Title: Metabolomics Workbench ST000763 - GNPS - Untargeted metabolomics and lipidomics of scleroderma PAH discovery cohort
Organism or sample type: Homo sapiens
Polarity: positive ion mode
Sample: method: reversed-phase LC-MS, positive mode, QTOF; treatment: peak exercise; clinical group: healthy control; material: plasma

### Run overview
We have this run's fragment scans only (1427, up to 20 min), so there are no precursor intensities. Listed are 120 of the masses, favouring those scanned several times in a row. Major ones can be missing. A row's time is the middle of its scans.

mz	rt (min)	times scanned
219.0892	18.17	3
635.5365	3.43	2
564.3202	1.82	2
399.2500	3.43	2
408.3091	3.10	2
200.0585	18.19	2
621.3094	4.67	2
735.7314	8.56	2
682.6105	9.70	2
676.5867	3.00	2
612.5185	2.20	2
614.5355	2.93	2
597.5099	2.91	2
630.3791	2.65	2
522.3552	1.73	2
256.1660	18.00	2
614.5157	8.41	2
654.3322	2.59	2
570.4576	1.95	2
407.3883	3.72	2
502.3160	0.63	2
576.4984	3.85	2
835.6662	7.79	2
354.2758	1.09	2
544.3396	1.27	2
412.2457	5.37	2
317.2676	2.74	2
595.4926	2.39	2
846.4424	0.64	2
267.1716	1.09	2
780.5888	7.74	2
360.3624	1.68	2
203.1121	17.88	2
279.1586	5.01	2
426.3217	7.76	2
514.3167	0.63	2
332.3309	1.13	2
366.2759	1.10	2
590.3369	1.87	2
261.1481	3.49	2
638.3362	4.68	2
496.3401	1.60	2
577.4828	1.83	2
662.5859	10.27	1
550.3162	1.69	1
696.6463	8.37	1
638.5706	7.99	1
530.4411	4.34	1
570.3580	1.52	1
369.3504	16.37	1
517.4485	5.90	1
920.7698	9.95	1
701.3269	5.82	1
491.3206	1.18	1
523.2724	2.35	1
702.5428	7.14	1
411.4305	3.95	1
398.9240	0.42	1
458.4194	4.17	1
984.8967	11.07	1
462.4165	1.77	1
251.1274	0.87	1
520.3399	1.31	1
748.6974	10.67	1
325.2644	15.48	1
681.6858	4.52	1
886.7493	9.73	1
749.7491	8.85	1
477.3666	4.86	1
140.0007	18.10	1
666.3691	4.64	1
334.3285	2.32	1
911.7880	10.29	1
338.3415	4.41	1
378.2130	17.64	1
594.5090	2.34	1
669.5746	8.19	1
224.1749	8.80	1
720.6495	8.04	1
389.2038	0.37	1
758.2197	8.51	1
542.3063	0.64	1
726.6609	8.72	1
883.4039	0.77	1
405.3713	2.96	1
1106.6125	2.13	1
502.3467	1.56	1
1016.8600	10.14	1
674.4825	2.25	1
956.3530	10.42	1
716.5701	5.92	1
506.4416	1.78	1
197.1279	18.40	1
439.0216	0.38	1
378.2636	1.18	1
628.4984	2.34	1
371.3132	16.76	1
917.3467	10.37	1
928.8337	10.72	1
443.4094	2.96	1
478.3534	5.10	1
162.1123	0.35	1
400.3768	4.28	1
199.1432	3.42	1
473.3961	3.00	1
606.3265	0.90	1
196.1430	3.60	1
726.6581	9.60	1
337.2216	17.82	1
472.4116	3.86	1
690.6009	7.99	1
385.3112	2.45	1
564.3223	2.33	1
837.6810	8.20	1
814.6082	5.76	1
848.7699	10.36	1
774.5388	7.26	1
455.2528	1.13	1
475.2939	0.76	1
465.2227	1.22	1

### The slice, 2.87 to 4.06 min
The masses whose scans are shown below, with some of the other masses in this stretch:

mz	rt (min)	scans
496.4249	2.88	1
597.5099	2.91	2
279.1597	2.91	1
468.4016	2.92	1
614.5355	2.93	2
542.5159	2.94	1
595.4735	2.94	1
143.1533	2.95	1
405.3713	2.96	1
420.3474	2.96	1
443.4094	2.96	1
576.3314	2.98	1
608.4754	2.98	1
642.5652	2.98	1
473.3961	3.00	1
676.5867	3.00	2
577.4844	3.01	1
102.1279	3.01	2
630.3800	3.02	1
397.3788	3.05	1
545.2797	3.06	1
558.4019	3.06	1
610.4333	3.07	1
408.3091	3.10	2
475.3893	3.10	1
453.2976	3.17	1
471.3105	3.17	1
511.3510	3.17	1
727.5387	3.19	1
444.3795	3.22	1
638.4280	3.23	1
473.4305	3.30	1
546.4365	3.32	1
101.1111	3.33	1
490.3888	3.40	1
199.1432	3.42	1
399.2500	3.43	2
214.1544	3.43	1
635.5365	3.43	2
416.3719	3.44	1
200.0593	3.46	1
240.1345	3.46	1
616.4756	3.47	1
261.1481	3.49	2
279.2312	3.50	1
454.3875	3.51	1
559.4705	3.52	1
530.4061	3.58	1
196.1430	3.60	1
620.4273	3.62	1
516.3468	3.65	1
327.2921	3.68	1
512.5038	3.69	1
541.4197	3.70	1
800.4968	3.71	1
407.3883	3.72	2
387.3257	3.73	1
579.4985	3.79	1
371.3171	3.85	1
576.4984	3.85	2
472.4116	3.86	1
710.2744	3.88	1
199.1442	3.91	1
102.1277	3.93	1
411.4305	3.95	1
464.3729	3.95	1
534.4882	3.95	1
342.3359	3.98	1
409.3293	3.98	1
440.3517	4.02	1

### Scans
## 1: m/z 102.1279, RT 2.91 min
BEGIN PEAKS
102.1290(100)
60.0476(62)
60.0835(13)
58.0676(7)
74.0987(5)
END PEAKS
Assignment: Ion formula probably C6H16N+.

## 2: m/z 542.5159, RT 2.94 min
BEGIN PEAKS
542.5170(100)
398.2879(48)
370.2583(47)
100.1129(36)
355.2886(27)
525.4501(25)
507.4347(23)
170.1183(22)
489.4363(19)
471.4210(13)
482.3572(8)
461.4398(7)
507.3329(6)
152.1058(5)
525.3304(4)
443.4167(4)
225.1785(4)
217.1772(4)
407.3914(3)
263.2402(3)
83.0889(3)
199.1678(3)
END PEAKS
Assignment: Fragments with one fitting formula: 170.1183 C9H16NO2+, 100.1129 C6H14N+.

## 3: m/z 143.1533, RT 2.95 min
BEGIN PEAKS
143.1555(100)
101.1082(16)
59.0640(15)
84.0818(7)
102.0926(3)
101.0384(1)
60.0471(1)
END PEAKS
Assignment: Ion C8H19N2+, likely [M+H]+ of C8H18N2; structure open. Likely class: Organonitrogen compounds.
Candidates for C8H18N2 [M+H]+, with the chance of each:
N,N'-di(propan-2-yl)ethene-1,2-diamine, CC(C)NC=CNC(C)C 6%
N,N'-di(propan-2-yl)ethanimidamide, CC(=NC(C)C)NC(C)C 6%
other 88%
Peak formulas, by exact mass:
143.1555: precursor
101.1082: C5H13N2+ loss of C3H6
84.0818: C5H10N+ loss of C3H9N

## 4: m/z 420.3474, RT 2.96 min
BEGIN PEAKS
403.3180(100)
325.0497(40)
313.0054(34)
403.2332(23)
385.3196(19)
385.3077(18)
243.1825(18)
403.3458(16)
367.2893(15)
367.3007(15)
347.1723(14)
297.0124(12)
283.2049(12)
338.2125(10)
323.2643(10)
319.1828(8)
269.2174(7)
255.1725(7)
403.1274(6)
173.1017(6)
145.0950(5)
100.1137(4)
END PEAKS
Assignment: Ion formula probably C26H46NO3+.

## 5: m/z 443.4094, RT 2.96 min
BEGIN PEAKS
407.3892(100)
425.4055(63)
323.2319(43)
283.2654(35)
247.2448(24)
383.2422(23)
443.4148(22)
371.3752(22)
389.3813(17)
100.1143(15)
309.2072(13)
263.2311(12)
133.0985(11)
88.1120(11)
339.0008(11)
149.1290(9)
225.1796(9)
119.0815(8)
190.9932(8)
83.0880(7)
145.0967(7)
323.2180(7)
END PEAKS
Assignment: The ion is C27H55O4+.

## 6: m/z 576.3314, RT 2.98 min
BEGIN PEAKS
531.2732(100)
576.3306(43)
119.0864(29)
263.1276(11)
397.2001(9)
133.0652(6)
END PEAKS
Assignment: Candidate ion formulas, none certain: C28H51NO9P+, score 0.25. Mass differences fit C2H7N to 531.2732. Fragments with one fitting formula: 119.0864 C9H11+.

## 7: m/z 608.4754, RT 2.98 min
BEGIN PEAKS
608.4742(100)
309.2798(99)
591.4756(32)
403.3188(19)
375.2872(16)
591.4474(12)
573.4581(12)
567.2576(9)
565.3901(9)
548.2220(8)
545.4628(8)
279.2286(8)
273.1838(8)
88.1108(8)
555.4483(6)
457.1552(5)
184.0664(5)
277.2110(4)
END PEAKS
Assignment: Ion C32H66NO9+, likely [M+NH4]+ of C32H62O9; structure open. A better scan would help confirm this.
Candidates for C32H62O9 [M+NH4]+, with the chance of each:
CCCCCCCCC=CCCCCCCCC(=O)OCCOCCOCCOCCOCCOCCOCCO (in silico) 13%
other 87%
Peak formulas, by exact mass:
608.4742: precursor
591.4474: C32H63O9+ loss of NH3
309.2798: C20H37O2+
273.1838: C18H25O2+

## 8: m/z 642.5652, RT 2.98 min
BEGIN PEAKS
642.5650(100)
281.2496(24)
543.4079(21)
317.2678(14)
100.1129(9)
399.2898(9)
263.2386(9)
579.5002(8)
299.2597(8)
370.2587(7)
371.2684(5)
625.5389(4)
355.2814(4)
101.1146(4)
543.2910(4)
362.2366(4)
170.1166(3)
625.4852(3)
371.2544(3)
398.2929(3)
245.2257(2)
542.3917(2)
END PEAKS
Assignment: Mass differences fit NH3 to 625.5389. Fragments with one fitting formula: 100.1129 C6H14N+.

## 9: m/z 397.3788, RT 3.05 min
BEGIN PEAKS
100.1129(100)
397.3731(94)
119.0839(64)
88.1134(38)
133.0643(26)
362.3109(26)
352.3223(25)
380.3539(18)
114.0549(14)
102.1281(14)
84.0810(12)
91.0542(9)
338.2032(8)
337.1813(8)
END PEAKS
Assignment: Ion formula probably C24H49N2O2+.
Peak formulas, by exact mass:
380.3539: C24H46NO2+ loss of NH3
352.3223: C22H42NO2+ loss of C2H7N
133.0643: C9H9O+
114.0549: C5H8NO2+
102.1281: C6H16N+
100.1129: C6H14N+
91.0542: C7H7+
84.0810: C5H10N+

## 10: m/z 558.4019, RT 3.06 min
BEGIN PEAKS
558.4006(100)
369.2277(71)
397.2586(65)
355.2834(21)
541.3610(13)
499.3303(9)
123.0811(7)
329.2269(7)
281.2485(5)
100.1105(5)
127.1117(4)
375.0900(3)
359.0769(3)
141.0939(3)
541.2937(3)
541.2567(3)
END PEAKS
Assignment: Candidate ion formulas, none certain: C30H56NO8+, score 0.23. Mass differences fit C3H9N to 499.3303. Fragments with one fitting formula: 123.0811 C8H11O+.

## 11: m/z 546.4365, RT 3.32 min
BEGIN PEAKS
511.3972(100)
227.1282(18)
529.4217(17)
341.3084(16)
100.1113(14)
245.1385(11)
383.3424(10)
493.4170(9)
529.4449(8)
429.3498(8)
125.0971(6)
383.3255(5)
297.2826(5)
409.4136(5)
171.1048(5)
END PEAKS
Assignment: Fragments with one fitting formula: 125.0971 C8H13O+, 100.1113 C6H14N+.

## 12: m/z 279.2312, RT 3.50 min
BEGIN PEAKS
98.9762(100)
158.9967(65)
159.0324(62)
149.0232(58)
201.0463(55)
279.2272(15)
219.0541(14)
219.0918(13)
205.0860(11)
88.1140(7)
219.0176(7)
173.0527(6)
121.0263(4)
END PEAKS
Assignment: Ion formula probably C18H31O2+. The call may need more than this one scan. Much of the strong signal is not assigned to this ion.

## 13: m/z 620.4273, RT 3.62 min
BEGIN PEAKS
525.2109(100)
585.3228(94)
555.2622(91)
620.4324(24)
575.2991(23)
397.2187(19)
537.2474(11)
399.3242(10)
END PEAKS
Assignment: Ion formula probably C32H63NO8P+. A better scan would help confirm this.

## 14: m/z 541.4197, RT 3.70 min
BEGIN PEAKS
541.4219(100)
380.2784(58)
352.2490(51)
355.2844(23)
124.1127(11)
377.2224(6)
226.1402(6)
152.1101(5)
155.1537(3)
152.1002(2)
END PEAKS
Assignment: Candidate ion formulas, none certain: C30H57N2O6+, score 0.27. Fragments with one fitting formula: 155.1537 C9H19N2+, 124.1127 C8H14N+.

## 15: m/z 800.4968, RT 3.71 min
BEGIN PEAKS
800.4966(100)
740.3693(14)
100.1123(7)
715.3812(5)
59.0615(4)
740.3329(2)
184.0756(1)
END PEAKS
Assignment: Fragments with one fitting formula: 100.1123 C6H14N+, 59.0615 C2H7N2+.

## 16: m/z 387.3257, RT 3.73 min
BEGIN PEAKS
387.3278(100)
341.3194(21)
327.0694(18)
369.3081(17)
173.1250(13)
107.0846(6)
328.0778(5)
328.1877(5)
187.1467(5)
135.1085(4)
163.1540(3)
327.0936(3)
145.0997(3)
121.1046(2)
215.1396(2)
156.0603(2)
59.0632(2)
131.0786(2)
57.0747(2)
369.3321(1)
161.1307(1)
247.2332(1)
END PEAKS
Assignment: Ion formula probably C26H43O2+.

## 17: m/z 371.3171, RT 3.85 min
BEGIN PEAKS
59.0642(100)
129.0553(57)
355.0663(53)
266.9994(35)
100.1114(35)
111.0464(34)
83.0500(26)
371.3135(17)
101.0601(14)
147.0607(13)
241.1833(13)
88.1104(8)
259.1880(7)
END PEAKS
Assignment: Ion C22H43O4+, likely [M+H]+ of C22H42O4; structure open.

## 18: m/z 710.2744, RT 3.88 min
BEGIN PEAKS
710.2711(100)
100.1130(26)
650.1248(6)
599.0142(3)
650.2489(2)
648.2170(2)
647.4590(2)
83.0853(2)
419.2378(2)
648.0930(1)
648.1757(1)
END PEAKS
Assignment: Fragments with one fitting formula: 100.1130 C6H14N+, 83.0853 C6H11+.

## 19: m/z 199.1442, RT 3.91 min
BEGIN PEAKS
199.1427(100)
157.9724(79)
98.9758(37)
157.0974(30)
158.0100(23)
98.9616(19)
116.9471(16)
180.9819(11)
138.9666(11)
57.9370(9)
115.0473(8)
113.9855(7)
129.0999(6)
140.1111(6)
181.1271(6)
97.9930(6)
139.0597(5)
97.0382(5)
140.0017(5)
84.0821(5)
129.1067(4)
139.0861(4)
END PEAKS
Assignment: Ion formula probably C10H19N2O2+. The call may need more than this one scan. Much of the strong signal is not assigned to this ion.

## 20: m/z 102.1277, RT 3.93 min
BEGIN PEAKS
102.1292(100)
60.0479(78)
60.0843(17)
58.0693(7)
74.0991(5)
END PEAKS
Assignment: Ion formula probably C6H16N+.

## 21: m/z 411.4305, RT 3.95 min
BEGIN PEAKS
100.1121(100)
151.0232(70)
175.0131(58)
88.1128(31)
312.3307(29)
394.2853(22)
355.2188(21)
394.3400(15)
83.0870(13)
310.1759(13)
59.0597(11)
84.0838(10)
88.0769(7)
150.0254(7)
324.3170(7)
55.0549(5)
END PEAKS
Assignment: The ion is C26H55N2O+. A better scan would help confirm this.

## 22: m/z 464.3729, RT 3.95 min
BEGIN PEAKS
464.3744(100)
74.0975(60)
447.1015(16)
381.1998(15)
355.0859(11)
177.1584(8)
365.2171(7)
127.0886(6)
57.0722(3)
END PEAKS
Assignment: Ion formula probably C28H50NO4+.

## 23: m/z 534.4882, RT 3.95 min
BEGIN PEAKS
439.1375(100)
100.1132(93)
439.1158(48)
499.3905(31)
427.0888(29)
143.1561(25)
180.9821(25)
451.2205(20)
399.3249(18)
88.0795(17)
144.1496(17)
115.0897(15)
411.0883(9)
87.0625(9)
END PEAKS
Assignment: Fragments with one fitting formula: 144.1496 C7H18N3+, 100.1132 C6H14N+.

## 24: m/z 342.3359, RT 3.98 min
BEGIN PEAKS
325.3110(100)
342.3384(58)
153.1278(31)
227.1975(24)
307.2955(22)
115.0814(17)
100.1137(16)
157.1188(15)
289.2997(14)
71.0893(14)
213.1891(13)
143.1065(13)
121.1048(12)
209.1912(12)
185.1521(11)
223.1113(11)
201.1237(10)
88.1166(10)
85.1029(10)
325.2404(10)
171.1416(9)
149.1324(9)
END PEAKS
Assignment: The ion is C21H44NO2+.

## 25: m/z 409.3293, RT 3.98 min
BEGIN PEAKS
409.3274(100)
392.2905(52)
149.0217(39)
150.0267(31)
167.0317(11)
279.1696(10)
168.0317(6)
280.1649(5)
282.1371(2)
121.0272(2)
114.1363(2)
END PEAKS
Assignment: The ion is C23H46NaO4+. This ion alone may not settle the call.

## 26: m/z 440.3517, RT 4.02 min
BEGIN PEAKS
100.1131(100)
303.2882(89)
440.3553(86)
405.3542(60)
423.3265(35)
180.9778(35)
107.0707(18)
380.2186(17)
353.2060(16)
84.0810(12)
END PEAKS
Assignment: Mass differences fit NH3 to 423.3265. Fragments with one fitting formula: 107.0707 C4H11O3+, 100.1131 C6H14N+, 84.0810 C5H10N+.

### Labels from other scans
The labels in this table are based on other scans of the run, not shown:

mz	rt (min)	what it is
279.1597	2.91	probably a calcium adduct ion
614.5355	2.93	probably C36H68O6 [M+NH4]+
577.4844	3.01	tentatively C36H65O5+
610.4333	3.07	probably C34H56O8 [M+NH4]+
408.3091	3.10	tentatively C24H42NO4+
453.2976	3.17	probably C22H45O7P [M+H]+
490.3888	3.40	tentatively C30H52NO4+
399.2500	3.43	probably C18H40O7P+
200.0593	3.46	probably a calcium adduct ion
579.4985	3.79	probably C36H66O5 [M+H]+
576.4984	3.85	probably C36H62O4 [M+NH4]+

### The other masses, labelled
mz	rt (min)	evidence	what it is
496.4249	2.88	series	likely an ethoxylated polymer, in a series with steps of C2H4O
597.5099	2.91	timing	probably [M+H]+ of the molecule that gives 614.5355 (C36H68O6)
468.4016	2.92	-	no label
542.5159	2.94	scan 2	no label
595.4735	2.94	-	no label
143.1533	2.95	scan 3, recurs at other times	probably C8H18N2 [M+H]+ (perhaps background, or a peak's tail)
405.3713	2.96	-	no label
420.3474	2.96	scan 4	tentatively C26H46NO3+
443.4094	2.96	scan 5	probably C27H55O4+
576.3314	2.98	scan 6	no label
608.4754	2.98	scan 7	probably C32H62O9 [M+NH4]+
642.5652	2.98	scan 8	no label
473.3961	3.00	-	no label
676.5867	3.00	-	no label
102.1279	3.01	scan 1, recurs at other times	tentatively C6H16N+ (perhaps background, or a peak's tail)
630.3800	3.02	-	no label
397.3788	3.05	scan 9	tentatively C24H49N2O2+
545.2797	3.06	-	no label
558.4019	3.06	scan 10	no label
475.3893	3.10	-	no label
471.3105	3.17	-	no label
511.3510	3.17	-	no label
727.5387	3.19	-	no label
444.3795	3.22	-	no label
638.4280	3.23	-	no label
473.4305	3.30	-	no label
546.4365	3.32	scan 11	no label
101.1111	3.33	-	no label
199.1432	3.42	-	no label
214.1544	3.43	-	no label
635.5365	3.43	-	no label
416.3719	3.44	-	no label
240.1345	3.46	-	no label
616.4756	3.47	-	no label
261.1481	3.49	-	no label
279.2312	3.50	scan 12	tentatively C18H31O2+ (the spectrum may be mixed)
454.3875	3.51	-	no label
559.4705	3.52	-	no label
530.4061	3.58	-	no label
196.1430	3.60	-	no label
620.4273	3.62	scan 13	tentatively C32H63NO8P+
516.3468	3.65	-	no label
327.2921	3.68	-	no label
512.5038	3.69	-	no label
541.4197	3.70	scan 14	no label
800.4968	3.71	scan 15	no label
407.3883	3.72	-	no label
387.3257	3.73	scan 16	tentatively C26H43O2+
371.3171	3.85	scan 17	probably C22H42O4 [M+H]+
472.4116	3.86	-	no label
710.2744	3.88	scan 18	no label
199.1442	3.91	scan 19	tentatively C10H19N2O2+ (the spectrum may be mixed)
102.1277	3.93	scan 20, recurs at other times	tentatively C6H16N+ (perhaps background, or a peak's tail)
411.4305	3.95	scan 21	probably C26H55N2O+
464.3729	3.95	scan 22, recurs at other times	tentatively C28H50NO4+ (perhaps background, or a peak's tail)
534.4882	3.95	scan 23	no label
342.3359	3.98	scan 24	probably C21H44NO2+
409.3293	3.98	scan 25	probably C23H46NaO4+
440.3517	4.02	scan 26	no label

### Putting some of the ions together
- At 2.93 min, 2 masses probably come from one molecule, C36H68O6: 614.5355 [M+NH4]+ and 597.5099 [M+H]+.